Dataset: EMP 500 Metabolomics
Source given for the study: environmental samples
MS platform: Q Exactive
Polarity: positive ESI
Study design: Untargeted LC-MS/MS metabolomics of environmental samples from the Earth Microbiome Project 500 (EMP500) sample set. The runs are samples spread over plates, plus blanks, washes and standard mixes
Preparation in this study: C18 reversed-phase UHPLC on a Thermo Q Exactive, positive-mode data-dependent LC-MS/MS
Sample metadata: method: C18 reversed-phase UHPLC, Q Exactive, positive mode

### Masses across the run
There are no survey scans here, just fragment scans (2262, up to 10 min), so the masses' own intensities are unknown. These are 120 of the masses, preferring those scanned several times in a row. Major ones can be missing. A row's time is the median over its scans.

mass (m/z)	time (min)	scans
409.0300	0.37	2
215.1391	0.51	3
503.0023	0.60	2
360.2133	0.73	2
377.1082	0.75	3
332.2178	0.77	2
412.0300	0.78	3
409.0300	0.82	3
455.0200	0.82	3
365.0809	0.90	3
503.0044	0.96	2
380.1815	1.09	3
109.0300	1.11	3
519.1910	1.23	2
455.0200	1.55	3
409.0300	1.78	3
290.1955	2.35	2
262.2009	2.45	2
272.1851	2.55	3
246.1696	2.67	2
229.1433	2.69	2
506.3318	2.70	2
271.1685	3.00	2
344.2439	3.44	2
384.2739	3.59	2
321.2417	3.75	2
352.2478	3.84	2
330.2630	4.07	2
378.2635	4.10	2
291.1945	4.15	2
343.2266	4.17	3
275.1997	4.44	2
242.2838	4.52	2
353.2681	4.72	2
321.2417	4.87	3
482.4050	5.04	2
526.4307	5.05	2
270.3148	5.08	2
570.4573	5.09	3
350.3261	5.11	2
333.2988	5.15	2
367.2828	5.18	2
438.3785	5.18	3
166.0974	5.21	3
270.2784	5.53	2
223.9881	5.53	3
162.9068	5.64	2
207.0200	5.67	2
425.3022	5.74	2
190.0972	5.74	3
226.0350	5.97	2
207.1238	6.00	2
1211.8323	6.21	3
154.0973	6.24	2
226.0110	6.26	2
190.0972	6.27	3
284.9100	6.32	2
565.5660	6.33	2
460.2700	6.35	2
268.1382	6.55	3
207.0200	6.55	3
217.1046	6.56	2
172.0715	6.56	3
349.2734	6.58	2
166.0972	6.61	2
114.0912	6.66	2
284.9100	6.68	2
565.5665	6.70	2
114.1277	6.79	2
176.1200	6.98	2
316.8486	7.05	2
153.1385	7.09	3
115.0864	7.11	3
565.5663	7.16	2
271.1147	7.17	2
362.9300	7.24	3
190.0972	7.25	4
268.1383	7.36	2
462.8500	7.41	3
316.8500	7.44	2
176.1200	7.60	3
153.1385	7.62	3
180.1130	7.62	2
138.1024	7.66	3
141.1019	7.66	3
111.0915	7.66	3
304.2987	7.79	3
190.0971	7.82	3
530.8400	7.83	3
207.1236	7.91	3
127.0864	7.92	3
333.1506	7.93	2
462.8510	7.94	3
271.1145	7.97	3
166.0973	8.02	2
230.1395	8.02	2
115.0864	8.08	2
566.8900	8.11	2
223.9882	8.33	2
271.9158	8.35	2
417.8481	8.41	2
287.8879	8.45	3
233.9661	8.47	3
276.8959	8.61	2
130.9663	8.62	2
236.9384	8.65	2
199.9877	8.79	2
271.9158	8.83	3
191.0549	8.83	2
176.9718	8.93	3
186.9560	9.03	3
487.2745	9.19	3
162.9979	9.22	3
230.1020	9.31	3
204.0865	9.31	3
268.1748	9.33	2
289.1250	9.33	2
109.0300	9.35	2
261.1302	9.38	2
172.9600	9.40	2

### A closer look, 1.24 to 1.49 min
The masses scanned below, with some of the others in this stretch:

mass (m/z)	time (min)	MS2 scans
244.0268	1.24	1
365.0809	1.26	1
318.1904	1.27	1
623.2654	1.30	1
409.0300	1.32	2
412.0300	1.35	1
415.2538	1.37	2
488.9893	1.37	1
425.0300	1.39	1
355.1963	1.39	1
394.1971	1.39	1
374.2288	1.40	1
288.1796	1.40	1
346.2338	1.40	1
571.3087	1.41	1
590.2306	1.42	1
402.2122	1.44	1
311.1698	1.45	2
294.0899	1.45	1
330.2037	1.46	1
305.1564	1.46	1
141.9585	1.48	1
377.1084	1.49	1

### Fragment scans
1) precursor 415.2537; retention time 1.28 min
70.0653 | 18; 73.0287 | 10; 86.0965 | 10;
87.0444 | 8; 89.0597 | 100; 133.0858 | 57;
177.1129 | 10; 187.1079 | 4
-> Small ions: 133.0858 C6H13O3+, 89.0597 C4H9O2+, 87.0444 C4H7O2+, 86.0965 C5H12N+, 73.0287 C3H5O2+, 70.0653 C4H8N+. Candidate ion formulas, none certain: C19H35N4O6+, score 0.35.

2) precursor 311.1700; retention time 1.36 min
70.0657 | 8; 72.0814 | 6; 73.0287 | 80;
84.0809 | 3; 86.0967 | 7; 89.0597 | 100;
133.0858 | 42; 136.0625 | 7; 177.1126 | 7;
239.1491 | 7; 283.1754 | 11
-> Ion C13H27O8+, likely [M+H]+ of C13H26O8; structure open. Confidence 0.97. Class: Carboxylic acids and derivatives.
Candidates for C13H26O8 [M+H]+, with the chance of each: O=COCCOCCOCCOCCOCCOCCO, p=58% | O=C(O)CCOCCOCCOCCOCCOCCO, p=3% | not listed, p=39%
Peaks: 73.0287 = C3H5O2+ | 89.0597 = C4H9O2+ | 133.0858 = C6H13O3+ (loss of C7H14O5) | 177.1126 = C8H17O4+ (loss of C5H10O4) | 239.1491 = C10H23O6+ (loss of C3H4O2) | 283.1754 = C12H27O7+ (loss of CO)

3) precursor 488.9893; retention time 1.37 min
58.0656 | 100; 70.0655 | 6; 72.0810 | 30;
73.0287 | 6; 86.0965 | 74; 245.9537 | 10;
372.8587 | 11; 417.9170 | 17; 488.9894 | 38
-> Small ions: 86.0965 C5H12N+, 73.0287 C3H5O2+, 72.0810 C4H10N+, 70.0655 C4H8N+, 58.0656 C3H8N+.

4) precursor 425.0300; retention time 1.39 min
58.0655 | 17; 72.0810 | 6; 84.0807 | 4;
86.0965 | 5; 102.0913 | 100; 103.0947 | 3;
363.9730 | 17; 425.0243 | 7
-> Small ions: 102.0913 C5H12NO+, 86.0965 C5H12N+, 72.0810 C4H10N+, 58.0655 C3H8N+. Candidate ion formulas, none certain: C12H13N2O15+, score 0.34.

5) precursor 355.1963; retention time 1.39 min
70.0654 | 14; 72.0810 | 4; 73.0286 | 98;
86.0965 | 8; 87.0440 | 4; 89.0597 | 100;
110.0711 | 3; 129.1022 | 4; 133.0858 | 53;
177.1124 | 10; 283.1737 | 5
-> Small ions: 133.0858 C6H13O3+, 89.0597 C4H9O2+, 86.0965 C5H12N+, 73.0286 C3H5O2+, 70.0654 C4H8N+. Candidate ion formulas, none certain: C16H27N4O5+, score 0.37.

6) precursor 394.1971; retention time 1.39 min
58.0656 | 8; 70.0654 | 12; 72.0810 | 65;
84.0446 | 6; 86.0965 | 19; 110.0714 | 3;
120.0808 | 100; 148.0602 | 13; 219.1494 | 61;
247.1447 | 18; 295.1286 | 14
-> Ion C19H28N3O6+, likely [M+H]+ of C19H27N3O6; structure open. This scan alone may not settle the call. Confidence 0.81.
Candidates for C19H27N3O6 [M+H]+, with the chance of each: Phe-Val-Glu, CC(C)C(NC(=O)C(N)Cc1ccccc1)C(=O)NC(CCC(=O)O)C(=O)O, p=19% | Val-Phe-Glu, CC(C)C(N)C(=O)NC(Cc1ccccc1)C(=O)NC(CCC(=O)O)C(=O)O, p=4% | not listed, p=77%
Peaks: 58.0656 = C3H8N+ | 70.0654 = C4H8N+ | 72.0810 = C4H10N+ | 84.0446 = C4H6NO+ | 86.0965 = C5H12N+ | 120.0808 = C8H10N+ | 148.0602 = C5H10NO4+ | 219.1494 = C13H19N2O+ (loss of C6H9NO5) | 247.1447 = C14H19N2O2+ (loss of C5H9NO4) | 295.1286 = C14H19N2O5+ (loss of C5H9NO)

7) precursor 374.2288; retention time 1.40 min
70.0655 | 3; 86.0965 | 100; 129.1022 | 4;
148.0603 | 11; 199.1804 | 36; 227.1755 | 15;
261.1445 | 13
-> [M+H]+ of C17H31N3O6; a weak lead is Ile-Ile-Glu, CCC(C)C(N)C(=O)NC(C(=O)NC(CCC(=O)O)C(=O)O)C(C)CC or something close to it. Confidence 0.51.
Candidates for C17H31N3O6 [M+H]+, with the chance of each: Ile-Ile-Glu, CCC(C)C(N)C(=O)NC(C(=O)NC(CCC(=O)O)C(=O)O)C(C)CC, p=17% | Leu-Leu-Glu, CC(C)CC(N)C(=O)NC(CC(C)C)C(=O)NC(CCC(=O)O)C(=O)O, p=10% | Ile-Leu-Glu, CCC(C)C(N)C(=O)NC(CC(C)C)C(=O)NC(CCC(=O)O)C(=O)O, p=7% | Leu-Ile-Glu, CCC(C)C(NC(=O)C(N)CC(C)C)C(=O)NC(CCC(=O)O)C(=O)O, p=5% | not listed, p=61%
Peaks: 86.0965 = C5H12N+ | 148.0603 = C5H10NO4+ | 199.1804 = C11H23N2O+ (loss of C6H9NO5) | 227.1755 = C12H23N2O2+ (loss of C5H9NO4) | 261.1445 = C11H21N2O5+ (loss of C6H11NO)

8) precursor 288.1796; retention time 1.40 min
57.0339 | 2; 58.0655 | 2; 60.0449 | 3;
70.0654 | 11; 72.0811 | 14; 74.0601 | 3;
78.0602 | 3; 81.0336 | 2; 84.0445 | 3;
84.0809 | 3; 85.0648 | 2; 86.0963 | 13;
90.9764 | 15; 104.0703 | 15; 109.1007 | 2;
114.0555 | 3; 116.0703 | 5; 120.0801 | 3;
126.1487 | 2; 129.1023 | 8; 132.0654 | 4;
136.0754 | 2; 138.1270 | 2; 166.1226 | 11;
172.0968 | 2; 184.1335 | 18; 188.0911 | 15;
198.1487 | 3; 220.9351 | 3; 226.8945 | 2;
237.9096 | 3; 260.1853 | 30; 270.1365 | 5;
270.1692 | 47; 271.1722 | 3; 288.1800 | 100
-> Composition C14H26NO5+; not identified further. Confidence 0.99.
Peaks: 57.0339 = C3H5O+ | 58.0655 = C3H8N+ | 60.0449 = C2H6NO+ | 70.0654 = C4H8N+ | 72.0811 = C4H10N+ | 74.0601 = C3H8NO+ | 81.0336 = C5H5O+ | 84.0445 = C4H6NO+ | 84.0809 = C5H10N+ | 85.0648 = C5H9O+ | 86.0963 = C5H12N+ | 104.0703 = C4H10NO2+ (loss of C10H16O3) | 109.1007 = C8H13+ (loss of C6H13NO5) | 114.0555 = C5H8NO2+ (loss of C9H18O3) | 116.0703 = C5H10NO2+ (loss of C9H16O3) | 120.0801 = C8H10N+ | 132.0654 = C5H10NO3+ (loss of C9H16O2) | 136.0754 = C8H10NO+ | 138.1270 = C9H16N+ (loss of C5H10O5) | 166.1226 = C10H16NO+ (loss of C4H10O4) | 172.0968 = C8H14NO3+ (loss of C6H12O2) | 184.1335 = C10H18NO2+ (loss of C4H8O3) | 188.0911 = C8H14NO4+ (loss of C6H12O) | 198.1487 = C11H20NO2+ (loss of C3H6O3) | 260.1853 = C13H26NO4+ (loss of CO) | 270.1692 = C14H24NO4+ (loss of H2O) | 288.1800 = C14H26NO5+ (precursor)

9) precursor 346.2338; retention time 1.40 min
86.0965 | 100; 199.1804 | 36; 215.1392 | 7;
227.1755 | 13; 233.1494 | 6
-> [M+H]+ of C16H31N3O5; a weak lead is Leu-Leu-Thr, CC(C)CC(N)C(=O)NC(CC(C)C)C(=O)NC(C(=O)O)C(C)O or something close to it. Confidence 0.51.
Peaks: 86.0965 = C5H12N+ | 199.1804 = C11H23N2O+ (loss of C5H9NO4) | 215.1392 = C10H19N2O3+ (loss of C6H13NO2) | 227.1755 = C12H23N2O2+ (loss of C4H9NO3) | 233.1494 = C10H21N2O4+ (loss of C6H11NO)

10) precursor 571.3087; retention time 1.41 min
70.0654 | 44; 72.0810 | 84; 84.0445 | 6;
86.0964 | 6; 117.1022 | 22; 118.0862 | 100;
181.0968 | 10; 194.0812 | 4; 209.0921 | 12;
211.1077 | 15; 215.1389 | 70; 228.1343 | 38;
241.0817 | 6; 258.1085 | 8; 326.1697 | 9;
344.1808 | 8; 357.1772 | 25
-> Small ions: 118.0862 C5H12NO2+, 117.1022 C5H13N2O+, 86.0964 C5H12N+, 84.0445 C4H6NO+, 72.0810 C4H10N+, 70.0654 C4H8N+.

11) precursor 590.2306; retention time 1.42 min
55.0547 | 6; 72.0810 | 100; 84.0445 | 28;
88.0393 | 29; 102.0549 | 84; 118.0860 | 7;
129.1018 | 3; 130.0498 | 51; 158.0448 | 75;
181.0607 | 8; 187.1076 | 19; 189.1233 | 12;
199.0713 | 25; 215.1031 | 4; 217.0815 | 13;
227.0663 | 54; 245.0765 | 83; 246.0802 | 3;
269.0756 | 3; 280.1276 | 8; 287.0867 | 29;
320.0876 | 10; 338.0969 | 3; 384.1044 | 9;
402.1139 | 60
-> Small ions: 130.0498 C5H8NO3+, 118.0860 C5H12NO2+, 102.0549 C4H8NO2+, 88.0393 C3H6NO2+, 84.0445 C4H6NO+, 72.0810 C4H10N+, 55.0547 C4H7+.

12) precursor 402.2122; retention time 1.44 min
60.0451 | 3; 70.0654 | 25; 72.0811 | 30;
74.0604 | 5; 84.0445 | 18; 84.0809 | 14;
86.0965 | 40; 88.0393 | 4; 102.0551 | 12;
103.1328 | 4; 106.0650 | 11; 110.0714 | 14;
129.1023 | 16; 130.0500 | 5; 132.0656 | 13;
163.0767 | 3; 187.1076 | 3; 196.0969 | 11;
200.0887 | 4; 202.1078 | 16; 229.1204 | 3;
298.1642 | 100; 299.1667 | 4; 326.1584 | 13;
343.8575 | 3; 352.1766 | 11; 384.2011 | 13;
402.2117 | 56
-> Best ion formula, uncertain: C20H28N5O4+. Another ion of the same compound would help confirm this. Confidence 0.75.
Peaks: 70.0654 = C4H8N+ | 72.0811 = C4H10N+ | 74.0604 = C3H8NO+ | 84.0445 = C4H6NO+ | 84.0809 = C5H10N+ | 86.0965 = C5H12N+ | 88.0393 = C3H6NO2+ | 102.0551 = C4H8NO2+ | 106.0650 = C7H8N+ | 110.0714 = C5H8N3+ | 129.1023 = C6H13N2O+ | 130.0500 = C5H8NO3+ | 132.0656 = C5H10NO3+ | 196.0969 = C10H14NO3+ | 298.1642 = C13H22N4O4+• | 352.1766 = C19H22N5O2+ | 384.2011 = C20H26N5O3+ (loss of H2O) | 402.2117 = C20H28N5O4+ (precursor)

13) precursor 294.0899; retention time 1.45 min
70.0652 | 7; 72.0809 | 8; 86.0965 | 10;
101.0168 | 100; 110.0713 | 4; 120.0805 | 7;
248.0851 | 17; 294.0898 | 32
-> Ion C13H16N3O3S+, likely [M+H]+ of C13H15N3O3S; structure open. Confidence 0.75.
Candidates for C13H15N3O3S [M+H]+, with the chance of each: NC1=NC(C(=O)NC(Cc2ccccc2)C(=O)O)CS1 (in silico), p=21% | not listed, p=79%
Peaks: 70.0652 = C4H8N+ | 72.0809 = C4H10N+ | 86.0965 = C5H12N+ | 101.0168 = C3H5N2S+ (loss of C10H11NO3) | 120.0805 = C8H10N+ (loss of C5H6N2O3S) | 248.0851 = C12H14N3OS+ (loss of CH2O2) | 294.0898 = C13H16N3O3S+ (precursor)

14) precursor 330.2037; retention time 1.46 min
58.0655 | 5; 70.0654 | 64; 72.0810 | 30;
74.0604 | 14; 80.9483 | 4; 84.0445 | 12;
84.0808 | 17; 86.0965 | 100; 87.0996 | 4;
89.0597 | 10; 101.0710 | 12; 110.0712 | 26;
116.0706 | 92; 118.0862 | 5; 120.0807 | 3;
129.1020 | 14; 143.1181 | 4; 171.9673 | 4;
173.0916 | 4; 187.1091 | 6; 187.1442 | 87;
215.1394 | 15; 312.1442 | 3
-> Ion C15H28N3O5+, likely [M+H]+ of C15H27N3O5; structure open. Confidence 0.95.
Candidates for C15H27N3O5 [M+H]+, with the chance of each: Thr-Ile-Pro, CCC(C)C(NC(=O)C(N)C(C)O)C(=O)N1CCCC1C(=O)O, p=18% | Thr-Pro-Ile, CCC(C)C(NC(=O)C1CCCN1C(=O)C(N)C(C)O)C(=O)O, p=4% | not listed, p=78%
Peaks: 58.0655 = C3H8N+ | 70.0654 = C4H8N+ | 72.0810 = C4H10N+ | 74.0604 = C3H8NO+ | 84.0445 = C4H6NO+ | 84.0808 = C5H10N+ | 86.0965 = C5H12N+ | 89.0597 = C4H9O2+ | 101.0710 = C4H9N2O+ | 110.0712 = C5H8N3+ | 116.0706 = C5H10NO2+ | 118.0862 = C5H12NO2+ | 129.1020 = C6H13N2O+ | 143.1181 = C7H15N2O+ (loss of C8H13NO4) | 187.1442 = C9H19N2O2+ (loss of C6H9NO3) | 215.1394 = C10H19N2O3+ (loss of C5H9NO2)

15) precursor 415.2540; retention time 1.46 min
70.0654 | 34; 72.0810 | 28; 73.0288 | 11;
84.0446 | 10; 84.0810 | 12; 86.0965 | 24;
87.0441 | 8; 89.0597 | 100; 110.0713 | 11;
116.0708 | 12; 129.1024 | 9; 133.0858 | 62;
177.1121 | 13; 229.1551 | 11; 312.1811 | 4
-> Small ions: 133.0858 C6H13O3+, 129.1024 C6H13N2O+, 116.0708 C5H10NO2+, 110.0713 C5H8N3+, 89.0597 C4H9O2+, 87.0441 C4H7O2+, 86.0965 C5H12N+, 84.0810 C5H10N+, 84.0446 C4H6NO+, 73.0288 C3H5O2+, 72.0810 C4H10N+, 70.0654 C4H8N+. Candidate ion formulas, none certain: C19H35N4O6+, score 0.28.

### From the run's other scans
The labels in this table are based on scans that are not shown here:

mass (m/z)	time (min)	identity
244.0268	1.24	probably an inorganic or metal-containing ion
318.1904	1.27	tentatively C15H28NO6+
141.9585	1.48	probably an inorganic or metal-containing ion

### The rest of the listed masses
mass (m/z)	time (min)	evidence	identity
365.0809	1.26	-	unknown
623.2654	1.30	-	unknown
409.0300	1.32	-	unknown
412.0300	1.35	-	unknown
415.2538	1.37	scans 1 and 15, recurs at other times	unknown (perhaps background, or a peak's tail)
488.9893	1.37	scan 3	unknown
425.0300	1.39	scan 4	unknown
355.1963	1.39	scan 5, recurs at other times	unknown (perhaps background, or a peak's tail)
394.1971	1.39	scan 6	probably C19H27N3O6 [M+H]+
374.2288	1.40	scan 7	tentatively Ile-Ile-Glu or an isomer, C17H31N3O6 [M+H]+
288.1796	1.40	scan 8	C14H26NO5+
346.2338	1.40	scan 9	tentatively Leu-Leu-Thr or an isomer, C16H31N3O5 [M+H]+
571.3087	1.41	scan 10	unknown
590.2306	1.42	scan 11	unknown
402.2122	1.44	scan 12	tentatively C20H28N5O4+
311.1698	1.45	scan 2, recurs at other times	probably C13H26O8 [M+H]+ (perhaps background, or a peak's tail)
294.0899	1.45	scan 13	probably C13H15N3O3S [M+H]+
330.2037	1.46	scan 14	probably C15H27N3O5 [M+H]+
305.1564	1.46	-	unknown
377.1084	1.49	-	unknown